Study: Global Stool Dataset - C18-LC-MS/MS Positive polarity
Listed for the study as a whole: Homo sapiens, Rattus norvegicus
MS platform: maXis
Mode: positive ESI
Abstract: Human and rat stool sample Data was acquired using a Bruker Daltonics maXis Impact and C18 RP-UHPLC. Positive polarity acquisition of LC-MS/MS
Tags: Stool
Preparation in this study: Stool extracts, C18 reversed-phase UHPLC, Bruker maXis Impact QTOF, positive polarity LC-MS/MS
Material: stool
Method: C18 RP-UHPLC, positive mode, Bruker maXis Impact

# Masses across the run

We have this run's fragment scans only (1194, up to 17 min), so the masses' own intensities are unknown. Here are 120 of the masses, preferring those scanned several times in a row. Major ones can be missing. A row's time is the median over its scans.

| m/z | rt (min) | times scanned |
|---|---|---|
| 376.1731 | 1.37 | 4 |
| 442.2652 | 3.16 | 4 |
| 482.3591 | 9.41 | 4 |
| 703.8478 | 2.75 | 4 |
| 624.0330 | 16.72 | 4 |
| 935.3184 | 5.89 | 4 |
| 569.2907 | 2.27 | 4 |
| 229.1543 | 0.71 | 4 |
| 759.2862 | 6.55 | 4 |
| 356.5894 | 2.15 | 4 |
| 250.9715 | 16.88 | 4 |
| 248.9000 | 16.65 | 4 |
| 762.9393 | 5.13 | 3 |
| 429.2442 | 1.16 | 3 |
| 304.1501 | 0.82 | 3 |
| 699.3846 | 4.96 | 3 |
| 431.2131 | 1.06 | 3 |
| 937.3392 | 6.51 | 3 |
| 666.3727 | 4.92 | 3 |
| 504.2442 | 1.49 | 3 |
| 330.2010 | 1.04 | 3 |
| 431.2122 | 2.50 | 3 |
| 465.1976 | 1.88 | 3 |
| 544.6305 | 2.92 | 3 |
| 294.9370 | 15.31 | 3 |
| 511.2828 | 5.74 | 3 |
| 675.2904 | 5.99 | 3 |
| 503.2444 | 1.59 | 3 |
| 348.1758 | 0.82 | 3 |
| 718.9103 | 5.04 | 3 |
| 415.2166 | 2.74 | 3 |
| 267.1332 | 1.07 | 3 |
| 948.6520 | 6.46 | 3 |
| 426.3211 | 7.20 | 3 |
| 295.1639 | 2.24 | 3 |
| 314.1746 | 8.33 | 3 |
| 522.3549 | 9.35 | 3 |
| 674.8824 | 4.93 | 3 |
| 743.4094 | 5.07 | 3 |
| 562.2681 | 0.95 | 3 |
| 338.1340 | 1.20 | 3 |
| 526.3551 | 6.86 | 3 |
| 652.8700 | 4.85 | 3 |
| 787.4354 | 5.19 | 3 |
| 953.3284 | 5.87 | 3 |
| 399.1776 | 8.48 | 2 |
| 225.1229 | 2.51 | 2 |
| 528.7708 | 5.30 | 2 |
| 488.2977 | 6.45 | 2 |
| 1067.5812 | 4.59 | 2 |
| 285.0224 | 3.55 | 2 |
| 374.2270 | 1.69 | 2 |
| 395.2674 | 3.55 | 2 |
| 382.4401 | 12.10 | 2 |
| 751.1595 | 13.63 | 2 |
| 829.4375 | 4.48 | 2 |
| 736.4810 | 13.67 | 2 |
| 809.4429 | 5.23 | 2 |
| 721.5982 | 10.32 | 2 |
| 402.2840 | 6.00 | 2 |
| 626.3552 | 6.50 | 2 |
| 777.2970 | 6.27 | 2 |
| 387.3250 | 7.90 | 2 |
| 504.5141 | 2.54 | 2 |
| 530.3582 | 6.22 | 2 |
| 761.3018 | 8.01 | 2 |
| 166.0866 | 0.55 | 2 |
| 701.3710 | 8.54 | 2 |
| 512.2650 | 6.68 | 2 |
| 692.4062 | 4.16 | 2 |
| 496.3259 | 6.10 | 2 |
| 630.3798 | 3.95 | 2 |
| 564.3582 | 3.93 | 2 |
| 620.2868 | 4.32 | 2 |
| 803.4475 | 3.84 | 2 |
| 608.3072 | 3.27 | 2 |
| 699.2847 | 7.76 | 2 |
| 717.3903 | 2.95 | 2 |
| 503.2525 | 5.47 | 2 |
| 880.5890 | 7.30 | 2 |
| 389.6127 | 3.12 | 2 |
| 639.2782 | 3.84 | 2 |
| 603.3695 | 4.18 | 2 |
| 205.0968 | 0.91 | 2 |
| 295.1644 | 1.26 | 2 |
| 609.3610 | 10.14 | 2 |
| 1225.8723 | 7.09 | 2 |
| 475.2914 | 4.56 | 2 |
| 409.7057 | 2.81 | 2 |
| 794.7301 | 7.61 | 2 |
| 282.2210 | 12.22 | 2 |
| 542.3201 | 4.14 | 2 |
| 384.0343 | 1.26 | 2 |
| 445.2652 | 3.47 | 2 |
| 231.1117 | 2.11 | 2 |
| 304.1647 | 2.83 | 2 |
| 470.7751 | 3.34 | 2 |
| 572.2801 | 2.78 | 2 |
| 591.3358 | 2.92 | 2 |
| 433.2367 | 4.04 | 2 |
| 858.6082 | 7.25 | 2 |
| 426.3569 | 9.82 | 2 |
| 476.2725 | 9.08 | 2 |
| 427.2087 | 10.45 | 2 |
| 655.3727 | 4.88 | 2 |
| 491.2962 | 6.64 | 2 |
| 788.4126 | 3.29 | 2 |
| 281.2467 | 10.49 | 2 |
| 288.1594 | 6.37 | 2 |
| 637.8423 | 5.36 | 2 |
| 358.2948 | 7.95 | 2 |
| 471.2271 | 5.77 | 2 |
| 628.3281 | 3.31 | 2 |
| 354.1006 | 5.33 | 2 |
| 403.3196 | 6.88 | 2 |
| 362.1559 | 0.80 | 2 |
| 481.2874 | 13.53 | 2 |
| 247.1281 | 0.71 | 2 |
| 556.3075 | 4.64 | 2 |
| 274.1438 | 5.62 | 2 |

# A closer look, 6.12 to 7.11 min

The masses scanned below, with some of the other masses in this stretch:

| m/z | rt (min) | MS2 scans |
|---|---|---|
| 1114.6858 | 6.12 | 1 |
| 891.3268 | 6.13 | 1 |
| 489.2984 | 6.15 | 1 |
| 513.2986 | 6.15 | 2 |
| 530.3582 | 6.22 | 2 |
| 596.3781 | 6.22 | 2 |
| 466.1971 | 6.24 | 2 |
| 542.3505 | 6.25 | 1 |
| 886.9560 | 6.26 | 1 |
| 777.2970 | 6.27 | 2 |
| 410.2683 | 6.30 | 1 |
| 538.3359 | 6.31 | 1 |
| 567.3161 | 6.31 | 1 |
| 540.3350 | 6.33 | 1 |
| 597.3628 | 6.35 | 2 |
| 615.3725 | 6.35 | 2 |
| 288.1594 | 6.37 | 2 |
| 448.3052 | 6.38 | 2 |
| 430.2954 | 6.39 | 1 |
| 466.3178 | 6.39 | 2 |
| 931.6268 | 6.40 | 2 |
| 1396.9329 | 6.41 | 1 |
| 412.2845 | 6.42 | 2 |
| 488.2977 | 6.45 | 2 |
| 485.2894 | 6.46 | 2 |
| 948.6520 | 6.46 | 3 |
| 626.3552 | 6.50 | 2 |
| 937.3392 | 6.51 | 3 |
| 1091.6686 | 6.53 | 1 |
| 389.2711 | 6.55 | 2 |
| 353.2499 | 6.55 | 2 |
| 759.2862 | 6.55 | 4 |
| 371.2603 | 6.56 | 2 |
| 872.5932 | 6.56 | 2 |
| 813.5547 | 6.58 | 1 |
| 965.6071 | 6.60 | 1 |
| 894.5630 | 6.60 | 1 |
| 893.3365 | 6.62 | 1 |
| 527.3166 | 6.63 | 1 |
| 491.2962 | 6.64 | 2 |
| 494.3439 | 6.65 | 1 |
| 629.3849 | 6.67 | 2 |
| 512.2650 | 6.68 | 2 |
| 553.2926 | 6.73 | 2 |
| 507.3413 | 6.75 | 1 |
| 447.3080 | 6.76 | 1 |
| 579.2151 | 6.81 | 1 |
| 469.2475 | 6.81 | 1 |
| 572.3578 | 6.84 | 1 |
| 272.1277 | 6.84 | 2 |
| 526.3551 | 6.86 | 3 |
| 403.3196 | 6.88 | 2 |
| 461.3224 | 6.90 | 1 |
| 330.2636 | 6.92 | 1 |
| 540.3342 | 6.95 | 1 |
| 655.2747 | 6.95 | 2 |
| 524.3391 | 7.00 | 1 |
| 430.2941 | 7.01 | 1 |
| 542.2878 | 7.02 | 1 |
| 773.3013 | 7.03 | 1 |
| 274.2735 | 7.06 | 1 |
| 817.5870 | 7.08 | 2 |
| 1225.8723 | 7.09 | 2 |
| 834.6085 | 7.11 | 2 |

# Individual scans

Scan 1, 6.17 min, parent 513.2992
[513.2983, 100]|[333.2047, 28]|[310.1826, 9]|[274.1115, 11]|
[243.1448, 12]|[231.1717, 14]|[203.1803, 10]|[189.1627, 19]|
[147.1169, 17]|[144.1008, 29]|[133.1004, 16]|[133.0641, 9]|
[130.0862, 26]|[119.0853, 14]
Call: Best ion formula, uncertain: C26H45N2O6S+. Confidence 0.56.
Ranked candidates for C26H44N2O6S [M+H]+: 15% CCCCCCCC=CC=CC=CC(CC(=O)OC(CC(=O)[O-])C[N+](C)(C)C)SCC(N)C(=O)O (in silico); 85% other
Peak assignments: 119.0853: C9H11+; 130.0862: C6H12NO2+; 133.0641: C9H9O+; 133.1004: C10H13+; 144.1008: C7H14NO2+; 147.1169: C11H15+; 189.1627: C14H21+; 231.1717: C16H23O+; 274.1115: C12H20NO4S+; 310.1826: C17H28NO2S+; 333.2047: C20H29O4+; 513.2983: C26H45N2O6S+ precursor

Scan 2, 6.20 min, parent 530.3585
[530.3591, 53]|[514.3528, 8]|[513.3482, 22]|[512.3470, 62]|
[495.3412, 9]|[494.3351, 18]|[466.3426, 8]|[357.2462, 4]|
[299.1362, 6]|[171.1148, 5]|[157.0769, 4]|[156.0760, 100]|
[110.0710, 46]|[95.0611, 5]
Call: [M+H]+ of C30H47N3O5; probably His-DCA, CC(CCC(=O)NC(Cc1cnc[nH]1)C(=O)O)C1CCC2C3CCC4CC(O)CCC4(C)C3CC(O)C12C or a near isomer. Confidence 0.73. Likely class: Steroids and steroid derivatives.
Peak assignments: 95.0611: C5H7N2+; 110.0710: C5H8N3+; 156.0760: C6H10N3O2+; 299.1362: C17H19N2O3+; 466.3426: C29H44N3O2+ (loss of CH2O2 + H2O); 494.3351: C30H44N3O3+ (loss of 2 H2O); 512.3470: C30H46N3O4+ (loss of H2O); 530.3591: C30H48N3O5+ precursor

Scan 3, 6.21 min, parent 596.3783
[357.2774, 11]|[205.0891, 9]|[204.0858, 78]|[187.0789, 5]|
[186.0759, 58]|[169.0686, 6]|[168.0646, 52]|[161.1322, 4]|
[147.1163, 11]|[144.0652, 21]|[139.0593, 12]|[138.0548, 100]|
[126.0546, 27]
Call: Tentatively CC(=O)NC1C(OC2CC3C4CCC(C(C)CCC(=O)O)C4(C)CCC3C3(C)CCC(O)CC23)OC(CO)C(O)C1O or a related isomer (C32H53NO9, [M+H]+). Confidence 0.52. Likely class: Steroids and steroid derivatives.
Ranked candidates for C32H53NO9 [M+H]+: 11% CC(=O)NC1C(OC2CC3C4CCC(C(C)CCC(=O)O)C4(C)CCC3C3(C)CCC(O)CC23)OC(CO)C(O)C1O; 8% CC(=O)NC1C(OC2CCC3(C)C(C2)CC(O)C2C3CCC3(C)C(C(C)CCC(=O)O)CCC23)OC(CO)C(O)C1O; 5% CC(=O)NC1C(OC2CC3CC(O)CCC3(C)C3CCC4(C)C(C(C)CCC(=O)O)CCC4C23)OC(CO)C(O)C1O; 5% CC(=O)NC1C(OC2CCC3(C)C(CCC4C3CC(O)C3(C)C(C(C)CCC(=O)O)CCC43)C2)OC(CO)C(O)C1O; 4% CC(=O)NC1C(OC2CCC3(C)C(C2)C(O)CC2C4CCC(C(C)CCC(=O)O)C4(C)CCC23)OC(CO)C(O)C1O; 67% other
Peak assignments: 126.0546: C6H8NO2+; 138.0548: C7H8NO2+; 144.0652: C6H10NO3+; 147.1163: C11H15+; 161.1322: C12H17+; 168.0646: C8H10NO3+; 186.0759: C8H12NO4+; 204.0858: C8H14NO5+; 357.2774: C24H37O2+

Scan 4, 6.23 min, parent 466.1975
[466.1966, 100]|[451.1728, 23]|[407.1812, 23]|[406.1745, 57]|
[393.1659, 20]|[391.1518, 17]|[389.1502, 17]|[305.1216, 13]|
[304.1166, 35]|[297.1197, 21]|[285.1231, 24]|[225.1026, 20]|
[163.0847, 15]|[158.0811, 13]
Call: Likely formula C25H27N3O6 ([M+H]+, ion C25H28N3O6+). Confidence 0.76.
Ranked candidates for C25H27N3O6 [M+H]+: 40% Uroerythrin, C=CC1=C(C)C(=O)N=C1C=c1[nH]c(=Cc2[nH]c(O)c(C)c2CCC(=O)O)c(CCC(=O)O)c1C; 12% C=CC1=C(C)C(=O)NC1=Cc1[nH]c(C=C2NC(=O)C(C)=C2CCC(=O)O)c(CCC(=O)O)c1C; 7% C=CC1=C(C)C(=Cc2[nH]c(C=C3NC(=O)C(C)=C3CCC(=O)O)c(CCC(=O)O)c2C)NC1=O; 6% C=Cc1c(C=c2[nH]c(=CC3=NC(=O)C(C)=C3CCC(=O)O)c(CCC(=O)O)c2C)[nH]c(O)c1C; 5% C=CC1=C(C)C(C=c2[nH]c(=Cc3[nH]c(O)c(C)c3CCC(=O)O)c(CCC(=O)O)c2C)=NC1=O; 30% other
Peak assignments: 158.0811: C7H12NO3+; 225.1026: C14H13N2O+; 285.1231: C16H17N2O3+; 297.1197: C14H19NO6+•; 304.1166: C16H18NO5+; 389.1502: C23H21N2O4+ (loss of C2H7NO2); 391.1518: C24H23O5+ (loss of CH5N3O); 393.1659: C24H25O5+ (loss of CH3N3O); 406.1745: C23H24N3O4+ (loss of C2H4O2); 451.1728: C24H25N3O6+•; 466.1966: C25H28N3O6+ precursor

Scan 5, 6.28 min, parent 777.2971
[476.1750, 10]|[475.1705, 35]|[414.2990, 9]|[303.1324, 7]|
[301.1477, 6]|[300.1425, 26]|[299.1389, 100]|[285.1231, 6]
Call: Likely formula C39H44N4O13 ([M+H]+, ion C39H45N4O13+). Confidence 0.75. Likely class: Tetrapyrroles and derivatives.
Peak assignments: 285.1231: C16H17N2O3+; 299.1389: C17H19N2O3+; 303.1324: C16H19N2O4+

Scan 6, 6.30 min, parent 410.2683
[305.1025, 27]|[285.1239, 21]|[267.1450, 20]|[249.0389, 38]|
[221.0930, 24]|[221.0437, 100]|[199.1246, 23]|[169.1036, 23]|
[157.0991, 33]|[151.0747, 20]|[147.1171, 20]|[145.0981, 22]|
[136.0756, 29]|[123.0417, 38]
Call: By mass alone: 147.1171 C11H15+.

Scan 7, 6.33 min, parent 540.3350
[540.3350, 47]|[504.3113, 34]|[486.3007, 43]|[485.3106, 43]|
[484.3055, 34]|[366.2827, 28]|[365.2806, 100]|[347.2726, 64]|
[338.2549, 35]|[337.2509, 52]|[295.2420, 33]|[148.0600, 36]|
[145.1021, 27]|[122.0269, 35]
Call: Best ion formula, uncertain: C29H50NO6S+. Confidence 0.87. Likely class: Steroids and steroid derivatives.
Peak assignments: 122.0269: C3H8NO2S+; 148.0600: C5H10NO4+; 295.2420: C22H31+; 338.2549: C16H36NO6+; 347.2726: C26H35+; 365.2806: C26H37O+; 484.3055: C26H46NO5S+ (loss of C3H4O); 486.3007: C29H44NO3S+ (loss of 3 H2O); 504.3113: C29H46NO4S+ (loss of 2 H2O); 540.3350: C29H50NO6S+ precursor

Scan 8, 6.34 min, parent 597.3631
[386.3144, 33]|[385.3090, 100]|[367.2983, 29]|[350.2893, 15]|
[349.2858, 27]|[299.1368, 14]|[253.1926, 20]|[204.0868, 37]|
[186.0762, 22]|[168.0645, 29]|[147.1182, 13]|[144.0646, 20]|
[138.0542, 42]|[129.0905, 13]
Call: Best ion formula, uncertain: C32H53O10+.

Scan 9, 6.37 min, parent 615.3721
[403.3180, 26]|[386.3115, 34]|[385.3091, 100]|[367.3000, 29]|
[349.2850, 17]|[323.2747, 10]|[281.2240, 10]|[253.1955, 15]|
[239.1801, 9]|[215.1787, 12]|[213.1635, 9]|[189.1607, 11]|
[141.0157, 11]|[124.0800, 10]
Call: Likely formula C32H54O11 ([M+H]+, ion C32H55O11+). Confidence 0.87. Likely class: Steroids and steroid derivatives. A better scan would help confirm this.
Peak assignments: 213.1635: C16H21+; 215.1787: C16H23+; 239.1801: C18H23+; 253.1955: C19H25+; 281.2240: C21H29+; 385.3091: C26H41O2+; 403.3180: C26H43O3+

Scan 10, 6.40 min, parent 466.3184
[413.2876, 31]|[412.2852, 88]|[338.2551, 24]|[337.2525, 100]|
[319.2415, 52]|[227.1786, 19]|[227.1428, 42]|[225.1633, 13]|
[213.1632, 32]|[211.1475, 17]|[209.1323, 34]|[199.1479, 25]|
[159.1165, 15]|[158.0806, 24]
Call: [M+H]+ of glycocholic acid (C26H43NO6); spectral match. CC(CCC(=O)NCC(=O)O)C1CCC2C3C(O)CC4CC(O)CCC4(C)C3CC(O)C12C. Class: Steroids and steroid derivatives.
Peak assignments: 158.0806: C7H12NO3+ from *C(C)CCC(=O)NCC(=O)O; 159.1165: C12H15+; 199.1479: C15H19+; 209.1323: C16H17+; 211.1475: C16H19+; 213.1632: C16H21+; 225.1633: C17H21+; 227.1428: C16H19O+; 227.1786: C17H23+; 319.2415: C24H31+; 337.2525: C24H33O+; 412.2852: C26H38NO3+ (loss of 3 H2O)

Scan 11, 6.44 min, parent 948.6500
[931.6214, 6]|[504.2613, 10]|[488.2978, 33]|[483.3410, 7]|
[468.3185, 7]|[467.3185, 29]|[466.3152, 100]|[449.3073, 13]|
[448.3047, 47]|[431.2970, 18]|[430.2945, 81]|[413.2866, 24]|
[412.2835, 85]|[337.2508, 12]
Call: Appears at about the same time as scan 10, and the two masses fit one molecule, C26H43NO6, as [M+H]+ there and [2M+NH4]+ here. [2M+NH4]+ of C26H43NO6, probably glycocholic acid, CC(CCC(=O)NCC(=O)O)C1CCC2C3C(O)CC4CC(O)CCC4(C)C3CC(O)C12C. Confidence 0.82. Likely class: Steroids and steroid derivatives. Another ion of the same compound would help confirm this.
Peak assignments: 337.2508: C24H33O+; 412.2835: C26H38NO3+; 430.2945: C26H40NO4+; 448.3047: C26H42NO5+; 466.3152: C26H44NO6+; 483.3410: C26H47N2O6+; 931.6214: C52H87N2O12+ (loss of NH3)

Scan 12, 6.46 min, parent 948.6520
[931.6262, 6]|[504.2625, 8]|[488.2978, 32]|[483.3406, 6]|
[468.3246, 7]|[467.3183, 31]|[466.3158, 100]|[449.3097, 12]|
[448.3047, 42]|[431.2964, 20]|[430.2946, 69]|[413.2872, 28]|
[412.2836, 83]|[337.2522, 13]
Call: Comes out with scan 10, and together they fit one molecule, C26H43NO6, as [M+H]+ there and [2M+NH4]+ here. [2M+NH4]+ of C26H43NO6, probably glycocholic acid, CC(CCC(=O)NCC(=O)O)C1CCC2C3C(O)CC4CC(O)CCC4(C)C3CC(O)C12C. Confidence 0.81. Likely class: Steroids and steroid derivatives. Another ion of the same compound would help confirm this.
Peak assignments: 337.2522: C24H33O+; 412.2836: C26H38NO3+; 430.2946: C26H40NO4+; 448.3047: C26H42NO5+; 466.3158: C26H44NO6+; 483.3406: C26H47N2O6+; 504.2625: C33H34N3O2+; 931.6262: C52H87N2O12+ (loss of NH3)

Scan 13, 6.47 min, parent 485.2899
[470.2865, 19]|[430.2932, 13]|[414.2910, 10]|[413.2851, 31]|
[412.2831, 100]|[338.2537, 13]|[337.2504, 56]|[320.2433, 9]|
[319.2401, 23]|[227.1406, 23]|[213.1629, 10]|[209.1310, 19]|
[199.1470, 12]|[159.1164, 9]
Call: Best ion formula, uncertain: C27H42NaO6+. Another ion of the same compound would help confirm this. Confidence 0.68.
Peak assignments: 159.1164: C12H15+; 199.1470: C15H19+; 209.1310: C16H17+; 213.1629: C16H21+; 412.2831: C23H40O6+•

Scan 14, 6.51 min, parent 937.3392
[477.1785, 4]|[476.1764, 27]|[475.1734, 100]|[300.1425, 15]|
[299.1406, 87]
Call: Tentatively Bilirubin diglucuronide, C=CC1=C(C)C(=Cc2[nH]c(Cc3[nH]c(C=C4NC(=O)C(C)=C4C=C)c(C)c3CCC(=O)OC3OC(C(=O)O)C(O)C(O)C3O)c(CCC(=O)OC3OC(C(=O)O)C(O)C(O)C3O)c2C)NC1=O or a related isomer (C45H52N4O18, [M+H]+). Confidence 0.52. Likely class: Tetrapyrroles and derivatives.
Ranked candidates for C45H52N4O18 [M+H]+: 30% Bilirubin diglucuronide, C=CC1=C(C)C(=Cc2[nH]c(Cc3[nH]c(C=C4NC(=O)C(C)=C4C=C)c(C)c3CCC(=O)OC3OC(C(=O)O)C(O)C(O)C3O)c(CCC(=O)OC3OC(C(=O)O)C(O)C(O)C3O)c2C)NC1=O; 4% C=CC1=C(C)C(OC(=O)C2OC(O)C(O)C(O)C2O)=NC1=Cc1[nH]c(Cc2[nH]c(C=C3N=C(OC(=O)C4OC(O)C(O)C(O)C4O)C(C=C)=C3C)c(C)c2CCC(=O)O)c(CCC(=O)O)c1C; 66% other

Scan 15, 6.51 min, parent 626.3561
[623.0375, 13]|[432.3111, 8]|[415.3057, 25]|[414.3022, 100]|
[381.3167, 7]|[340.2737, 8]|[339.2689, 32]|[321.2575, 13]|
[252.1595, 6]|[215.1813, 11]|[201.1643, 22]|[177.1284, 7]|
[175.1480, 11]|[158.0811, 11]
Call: Ion formula C32H52NO11+; adduct and structure open.

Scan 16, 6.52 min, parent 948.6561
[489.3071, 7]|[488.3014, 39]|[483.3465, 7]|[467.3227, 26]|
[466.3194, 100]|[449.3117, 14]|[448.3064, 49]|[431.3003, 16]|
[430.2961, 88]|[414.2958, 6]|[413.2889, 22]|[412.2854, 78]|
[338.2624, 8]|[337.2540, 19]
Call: Elutes with scan 10, and together they fit one molecule, C26H43NO6, as [M+H]+ there and [2M+NH4]+ here. Tentatively glycocholic acid, CC(CCC(=O)NCC(=O)O)C1CCC2C3C(O)CC4CC(O)CCC4(C)C3CC(O)C12C or a related isomer (C26H43NO6, [2M+NH4]+). Another ion of the same compound would help confirm this. Confidence 0.66.
Peak assignments: 337.2540: C24H33O+; 338.2624: C15H36N3O5+; 448.3064: C26H42NO5+; 466.3194: C32H40N3+; 483.3465: C31H47O4+

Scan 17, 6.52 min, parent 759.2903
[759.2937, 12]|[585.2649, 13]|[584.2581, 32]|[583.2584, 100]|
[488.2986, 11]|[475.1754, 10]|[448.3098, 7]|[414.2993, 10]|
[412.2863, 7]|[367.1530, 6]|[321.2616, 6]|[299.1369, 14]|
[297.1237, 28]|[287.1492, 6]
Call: Ion formula C39H43N4O12+; adduct and structure open. A better scan would help confirm this.

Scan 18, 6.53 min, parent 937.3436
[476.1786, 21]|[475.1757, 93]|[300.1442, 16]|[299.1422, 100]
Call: Tentatively Bilirubin diglucuronide, C=CC1=C(C)C(=Cc2[nH]c(Cc3[nH]c(C=C4NC(=O)C(C)=C4C=C)c(C)c3CCC(=O)OC3OC(C(=O)O)C(O)C(O)C3O)c(CCC(=O)OC3OC(C(=O)O)C(O)C(O)C3O)c2C)NC1=O or a related isomer (C45H52N4O18, [M+H]+). Confidence 0.52. Likely class: Tetrapyrroles and derivatives.
Ranked candidates for C45H52N4O18 [M+H]+: 30% Bilirubin diglucuronide, C=CC1=C(C)C(=Cc2[nH]c(Cc3[nH]c(C=C4NC(=O)C(C)=C4C=C)c(C)c3CCC(=O)OC3OC(C(=O)O)C(O)C(O)C3O)c(CCC(=O)OC3OC(C(=O)O)C(O)C(O)C3O)c2C)NC1=O; 4% C=CC1=C(C)C(OC(=O)C2OC(O)C(O)C(O)C2O)=NC1=Cc1[nH]c(Cc2[nH]c(C=C3N=C(OC(=O)C4OC(O)C(O)C(O)C4O)C(C=C)=C3C)c(C)c2CCC(=O)O)c(CCC(=O)O)c1C; 66% other

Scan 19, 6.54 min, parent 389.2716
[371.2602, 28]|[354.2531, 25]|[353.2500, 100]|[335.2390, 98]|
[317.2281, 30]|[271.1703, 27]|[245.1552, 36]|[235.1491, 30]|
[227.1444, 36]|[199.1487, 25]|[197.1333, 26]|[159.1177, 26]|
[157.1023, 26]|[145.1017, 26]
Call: Ion formula C24H37O4+; adduct and structure open. A better scan would help confirm this.

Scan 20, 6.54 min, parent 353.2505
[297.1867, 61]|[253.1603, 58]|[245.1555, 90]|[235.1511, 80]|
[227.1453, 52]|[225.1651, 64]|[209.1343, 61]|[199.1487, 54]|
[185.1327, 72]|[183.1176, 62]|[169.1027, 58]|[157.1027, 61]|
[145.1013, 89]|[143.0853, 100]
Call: Precursor loses C4H8 to 297.1867. Tentative formulas, best first: C21H37O2S+, score 0.54. If right, neutral C21H36O2S, [M+H]+. Assuming C21H37O2S+: assigned product ions: 297.1867 C17H29O2S+, 253.1603 C15H25OS+, 245.1555 C13H25O2S+, 235.1511 C15H23S+, 227.1453 C13H23OS+, 225.1651 C14H25S+, 209.1343 C13H21S+, 185.1327 C14H17+, 169.1027 C10H17S+, 145.1013 C11H13+, 143.0853 C11H11+.

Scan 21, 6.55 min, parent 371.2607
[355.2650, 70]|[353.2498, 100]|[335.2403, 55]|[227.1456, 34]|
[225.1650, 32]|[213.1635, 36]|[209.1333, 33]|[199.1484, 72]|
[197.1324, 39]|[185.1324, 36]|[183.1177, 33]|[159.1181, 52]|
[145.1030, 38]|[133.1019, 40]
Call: Ion formula C24H35O3+; adduct and structure open. A better scan would help confirm this.

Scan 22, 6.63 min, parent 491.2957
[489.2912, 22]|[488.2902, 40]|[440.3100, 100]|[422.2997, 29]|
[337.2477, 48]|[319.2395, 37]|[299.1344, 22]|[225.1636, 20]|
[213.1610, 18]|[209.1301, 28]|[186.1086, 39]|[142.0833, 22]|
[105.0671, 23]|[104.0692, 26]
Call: By mass alone: 104.0692 C4H10NO2+.

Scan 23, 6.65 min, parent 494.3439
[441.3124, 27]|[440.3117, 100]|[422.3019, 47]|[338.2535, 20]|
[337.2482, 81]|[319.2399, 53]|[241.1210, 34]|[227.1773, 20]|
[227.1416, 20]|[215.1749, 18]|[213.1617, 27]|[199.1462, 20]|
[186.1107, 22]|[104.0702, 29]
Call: Tentatively CCOC(=O)CNC(=O)CCC(C)C1CCC2C3C(O)CC4CC(O)CCC4(C)C3CC(O)C12C or a related isomer (C28H47NO6, [M+H]+).

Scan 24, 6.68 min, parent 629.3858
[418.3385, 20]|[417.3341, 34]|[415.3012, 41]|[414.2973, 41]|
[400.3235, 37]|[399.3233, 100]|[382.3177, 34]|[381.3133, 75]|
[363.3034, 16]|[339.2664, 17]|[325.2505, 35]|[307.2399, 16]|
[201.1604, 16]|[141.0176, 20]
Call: Best ion formula, uncertain: C33H57O11+. Confidence 0.54.
Peak assignments: 141.0176: C6H5O4+; 307.2399: C23H31+; 325.2505: C23H33O+; 339.2664: C24H35O+; 399.3233: C27H43O2+; 415.3012: C23H43O6+; 417.3341: C27H45O3+

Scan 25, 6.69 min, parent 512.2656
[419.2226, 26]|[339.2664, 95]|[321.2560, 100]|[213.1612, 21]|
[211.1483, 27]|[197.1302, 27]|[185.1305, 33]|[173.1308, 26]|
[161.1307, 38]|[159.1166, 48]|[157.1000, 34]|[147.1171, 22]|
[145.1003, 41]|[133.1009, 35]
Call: Best ion formula, uncertain: C26H42NO7S+. Confidence 0.67. Likely class: Steroids and steroid derivatives.
Ranked candidates for C26H41NO7S [M+H]+: 13% CC(CCC(=O)NCC(=O)O)C1CCC2C3CC=C4CC(OS(=O)(=O)O)CCC4(C)C3CCC12C; 87% other
Peak assignments: 133.1009: C10H13+; 145.1003: C11H13+; 147.1171: C11H15+; 157.1000: C12H13+; 159.1166: C12H15+; 161.1307: C12H17+; 173.1308: C13H17+; 185.1305: C14H17+; 211.1483: C16H19+; 321.2560: C24H33+; 339.2664: C24H35O+; 419.2226: C24H35O4S+ (loss of C2H7NO3)

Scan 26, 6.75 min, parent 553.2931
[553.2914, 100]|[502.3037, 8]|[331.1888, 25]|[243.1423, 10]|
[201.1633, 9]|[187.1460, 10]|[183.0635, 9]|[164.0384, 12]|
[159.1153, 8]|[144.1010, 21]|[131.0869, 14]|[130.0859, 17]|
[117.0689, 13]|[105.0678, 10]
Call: Unknown.

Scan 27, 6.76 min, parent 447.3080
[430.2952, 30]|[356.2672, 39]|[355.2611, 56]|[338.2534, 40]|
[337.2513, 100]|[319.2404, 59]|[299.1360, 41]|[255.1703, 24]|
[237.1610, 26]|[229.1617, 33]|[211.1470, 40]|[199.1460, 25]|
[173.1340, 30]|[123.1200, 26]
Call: Best ion formula, uncertain: C27H43O5+. A better scan would help confirm this. Some main peaks are unassigned, so the spectrum may be mixed.

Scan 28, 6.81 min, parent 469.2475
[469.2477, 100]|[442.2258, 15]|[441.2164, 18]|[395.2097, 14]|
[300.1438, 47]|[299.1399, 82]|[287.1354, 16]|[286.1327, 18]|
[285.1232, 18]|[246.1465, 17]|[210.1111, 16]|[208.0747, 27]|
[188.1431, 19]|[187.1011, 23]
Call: Precursor loses C2H4 to 441.2164.

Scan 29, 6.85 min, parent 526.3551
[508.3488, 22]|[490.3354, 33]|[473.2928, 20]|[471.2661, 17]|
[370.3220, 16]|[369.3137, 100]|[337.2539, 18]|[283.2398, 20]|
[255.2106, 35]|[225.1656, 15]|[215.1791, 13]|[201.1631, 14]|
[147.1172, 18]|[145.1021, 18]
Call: Likely formula C29H51NO5S ([M+H]+, ion C29H52NO5S+). Confidence 0.90. Likely class: Steroids and steroid derivatives. A better scan would help confirm this.
Peak assignments: 147.1172: C11H15+; 201.1631: C15H21+; 215.1791: C16H23+; 225.1656: C14H25S+; 255.2106: C19H27+; 283.2398: C21H31+; 337.2539: C21H37OS+; 369.3137: C26H41O+; 370.3220: C26H42O+•; 490.3354: C29H48NO3S+ (loss of 2 H2O)

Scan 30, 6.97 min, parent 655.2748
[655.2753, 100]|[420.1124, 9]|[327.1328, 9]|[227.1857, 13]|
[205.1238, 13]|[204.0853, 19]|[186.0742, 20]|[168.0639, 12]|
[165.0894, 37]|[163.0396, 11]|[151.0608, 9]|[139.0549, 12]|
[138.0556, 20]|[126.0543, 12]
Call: By mass alone: 138.0556 C7H8NO2+.

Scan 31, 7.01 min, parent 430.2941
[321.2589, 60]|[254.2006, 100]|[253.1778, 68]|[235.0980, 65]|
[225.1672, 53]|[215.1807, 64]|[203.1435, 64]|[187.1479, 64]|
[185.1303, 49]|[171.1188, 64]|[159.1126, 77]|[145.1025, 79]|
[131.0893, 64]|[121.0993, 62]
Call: Best ion formula, uncertain: C26H40NO4+.

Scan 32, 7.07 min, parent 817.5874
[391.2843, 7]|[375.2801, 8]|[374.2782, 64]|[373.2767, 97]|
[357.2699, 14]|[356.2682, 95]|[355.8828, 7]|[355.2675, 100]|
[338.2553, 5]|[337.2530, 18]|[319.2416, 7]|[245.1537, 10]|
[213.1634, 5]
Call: Ion formula C48H81O10+; adduct and structure open.

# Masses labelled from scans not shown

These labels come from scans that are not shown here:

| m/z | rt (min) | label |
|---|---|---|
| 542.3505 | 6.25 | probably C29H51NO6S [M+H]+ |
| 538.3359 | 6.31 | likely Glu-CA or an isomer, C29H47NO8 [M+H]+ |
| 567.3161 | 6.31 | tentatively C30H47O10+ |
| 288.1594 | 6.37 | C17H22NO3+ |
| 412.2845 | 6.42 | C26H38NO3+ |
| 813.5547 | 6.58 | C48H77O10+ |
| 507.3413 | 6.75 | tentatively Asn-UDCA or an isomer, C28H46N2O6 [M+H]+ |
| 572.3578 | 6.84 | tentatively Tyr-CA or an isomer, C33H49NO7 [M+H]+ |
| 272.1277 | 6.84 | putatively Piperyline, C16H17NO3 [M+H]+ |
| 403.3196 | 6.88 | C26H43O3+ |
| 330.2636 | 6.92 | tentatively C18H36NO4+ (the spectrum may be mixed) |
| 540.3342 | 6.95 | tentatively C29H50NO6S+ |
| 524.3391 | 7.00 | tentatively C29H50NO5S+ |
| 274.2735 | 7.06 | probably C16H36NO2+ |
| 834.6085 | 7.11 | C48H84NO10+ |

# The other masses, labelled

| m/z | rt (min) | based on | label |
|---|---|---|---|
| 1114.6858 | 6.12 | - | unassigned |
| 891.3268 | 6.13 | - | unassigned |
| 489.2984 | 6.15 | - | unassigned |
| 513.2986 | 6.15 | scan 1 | tentatively C26H45N2O6S+ |
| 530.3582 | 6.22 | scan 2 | likely His-DCA or an isomer, C30H47N3O5 [M+H]+ |
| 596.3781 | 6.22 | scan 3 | tentatively CC(=O)NC1C(OC2CC3C4CCC(C(C)CCC(=O)O)C4(C)CCC3C3(C)CCC(O)CC23)OC(CO)C(O)C1O or an isomer, C32H53NO9 [M+H]+ |
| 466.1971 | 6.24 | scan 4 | probably C25H27N3O6 [M+H]+ |
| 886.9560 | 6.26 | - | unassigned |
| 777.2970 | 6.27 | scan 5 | probably C39H44N4O13 [M+H]+ |
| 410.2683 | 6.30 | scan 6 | unassigned |
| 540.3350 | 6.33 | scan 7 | tentatively C29H50NO6S+ |
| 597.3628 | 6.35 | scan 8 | tentatively C32H53O10+ |
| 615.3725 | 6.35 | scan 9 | probably C32H54O11 [M+H]+ |
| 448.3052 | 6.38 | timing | probably [M+H-H2O]+ of the molecule that gives 466.3178 (putatively glycocholic acid) |
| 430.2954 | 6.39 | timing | probably [M+H-2H2O]+ of the molecule that gives 466.3178 (putatively glycocholic acid) |
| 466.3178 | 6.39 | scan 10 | putatively glycocholic acid, C26H43NO6 [M+H]+ |
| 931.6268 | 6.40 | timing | probably [2M+H]+ of the molecule that gives 466.3178 (putatively glycocholic acid) |
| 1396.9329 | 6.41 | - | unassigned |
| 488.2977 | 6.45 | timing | probably [M+Na]+ of the molecule that gives 466.3178 (putatively glycocholic acid) |
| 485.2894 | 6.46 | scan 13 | tentatively C27H42NaO6+ |
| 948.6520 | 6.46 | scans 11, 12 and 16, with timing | probably [2M+NH4]+ of the molecule that gives 466.3178 (putatively glycocholic acid) |
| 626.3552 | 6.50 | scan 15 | probably C32H52NO11+ |
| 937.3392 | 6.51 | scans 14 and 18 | tentatively Bilirubin diglucuronide or an isomer, C45H52N4O18 [M+H]+ |
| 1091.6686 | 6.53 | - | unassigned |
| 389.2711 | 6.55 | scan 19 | probably C24H37O4+ |
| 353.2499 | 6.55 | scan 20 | unassigned |
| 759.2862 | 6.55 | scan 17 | probably C39H43N4O12+ |
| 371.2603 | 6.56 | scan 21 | probably C24H35O3+ |
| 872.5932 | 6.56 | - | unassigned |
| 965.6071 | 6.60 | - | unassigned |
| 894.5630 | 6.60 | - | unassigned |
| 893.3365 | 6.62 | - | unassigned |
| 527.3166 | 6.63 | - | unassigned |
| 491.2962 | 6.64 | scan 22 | unassigned |
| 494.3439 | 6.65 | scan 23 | tentatively CCOC(=O)CNC(=O)CCC(C)C1CCC2C3C(O)CC4CC(O)CCC4(C)C3CC(O)C12C or an isomer, C28H47NO6 [M+H]+ |
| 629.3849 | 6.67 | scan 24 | tentatively C33H57O11+ |
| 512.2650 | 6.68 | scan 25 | tentatively C26H42NO7S+ |
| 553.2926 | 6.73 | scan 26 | unassigned |
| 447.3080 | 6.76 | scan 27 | tentatively C27H43O5+ (the spectrum may be mixed) |
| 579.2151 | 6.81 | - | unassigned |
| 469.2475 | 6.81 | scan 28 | unassigned |
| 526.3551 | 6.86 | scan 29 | probably C29H51NO5S [M+H]+ |
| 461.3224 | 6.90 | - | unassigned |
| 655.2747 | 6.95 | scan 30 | unassigned |
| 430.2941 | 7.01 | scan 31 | tentatively C26H40NO4+ |
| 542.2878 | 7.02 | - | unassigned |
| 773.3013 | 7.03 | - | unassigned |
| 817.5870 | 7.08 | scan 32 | probably C48H81O10+ |
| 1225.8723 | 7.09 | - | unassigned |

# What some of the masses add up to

- At 6.39 min, 6 masses probably come from one molecule, putatively glycocholic acid (C26H43NO6): 466.3178 [M+H]+, 488.2977 [M+Na]+, 448.3052 [M+H-H2O]+, 430.2954 [M+H-2H2O]+, 931.6268 [2M+H]+ and 948.6520 [2M+NH4]+.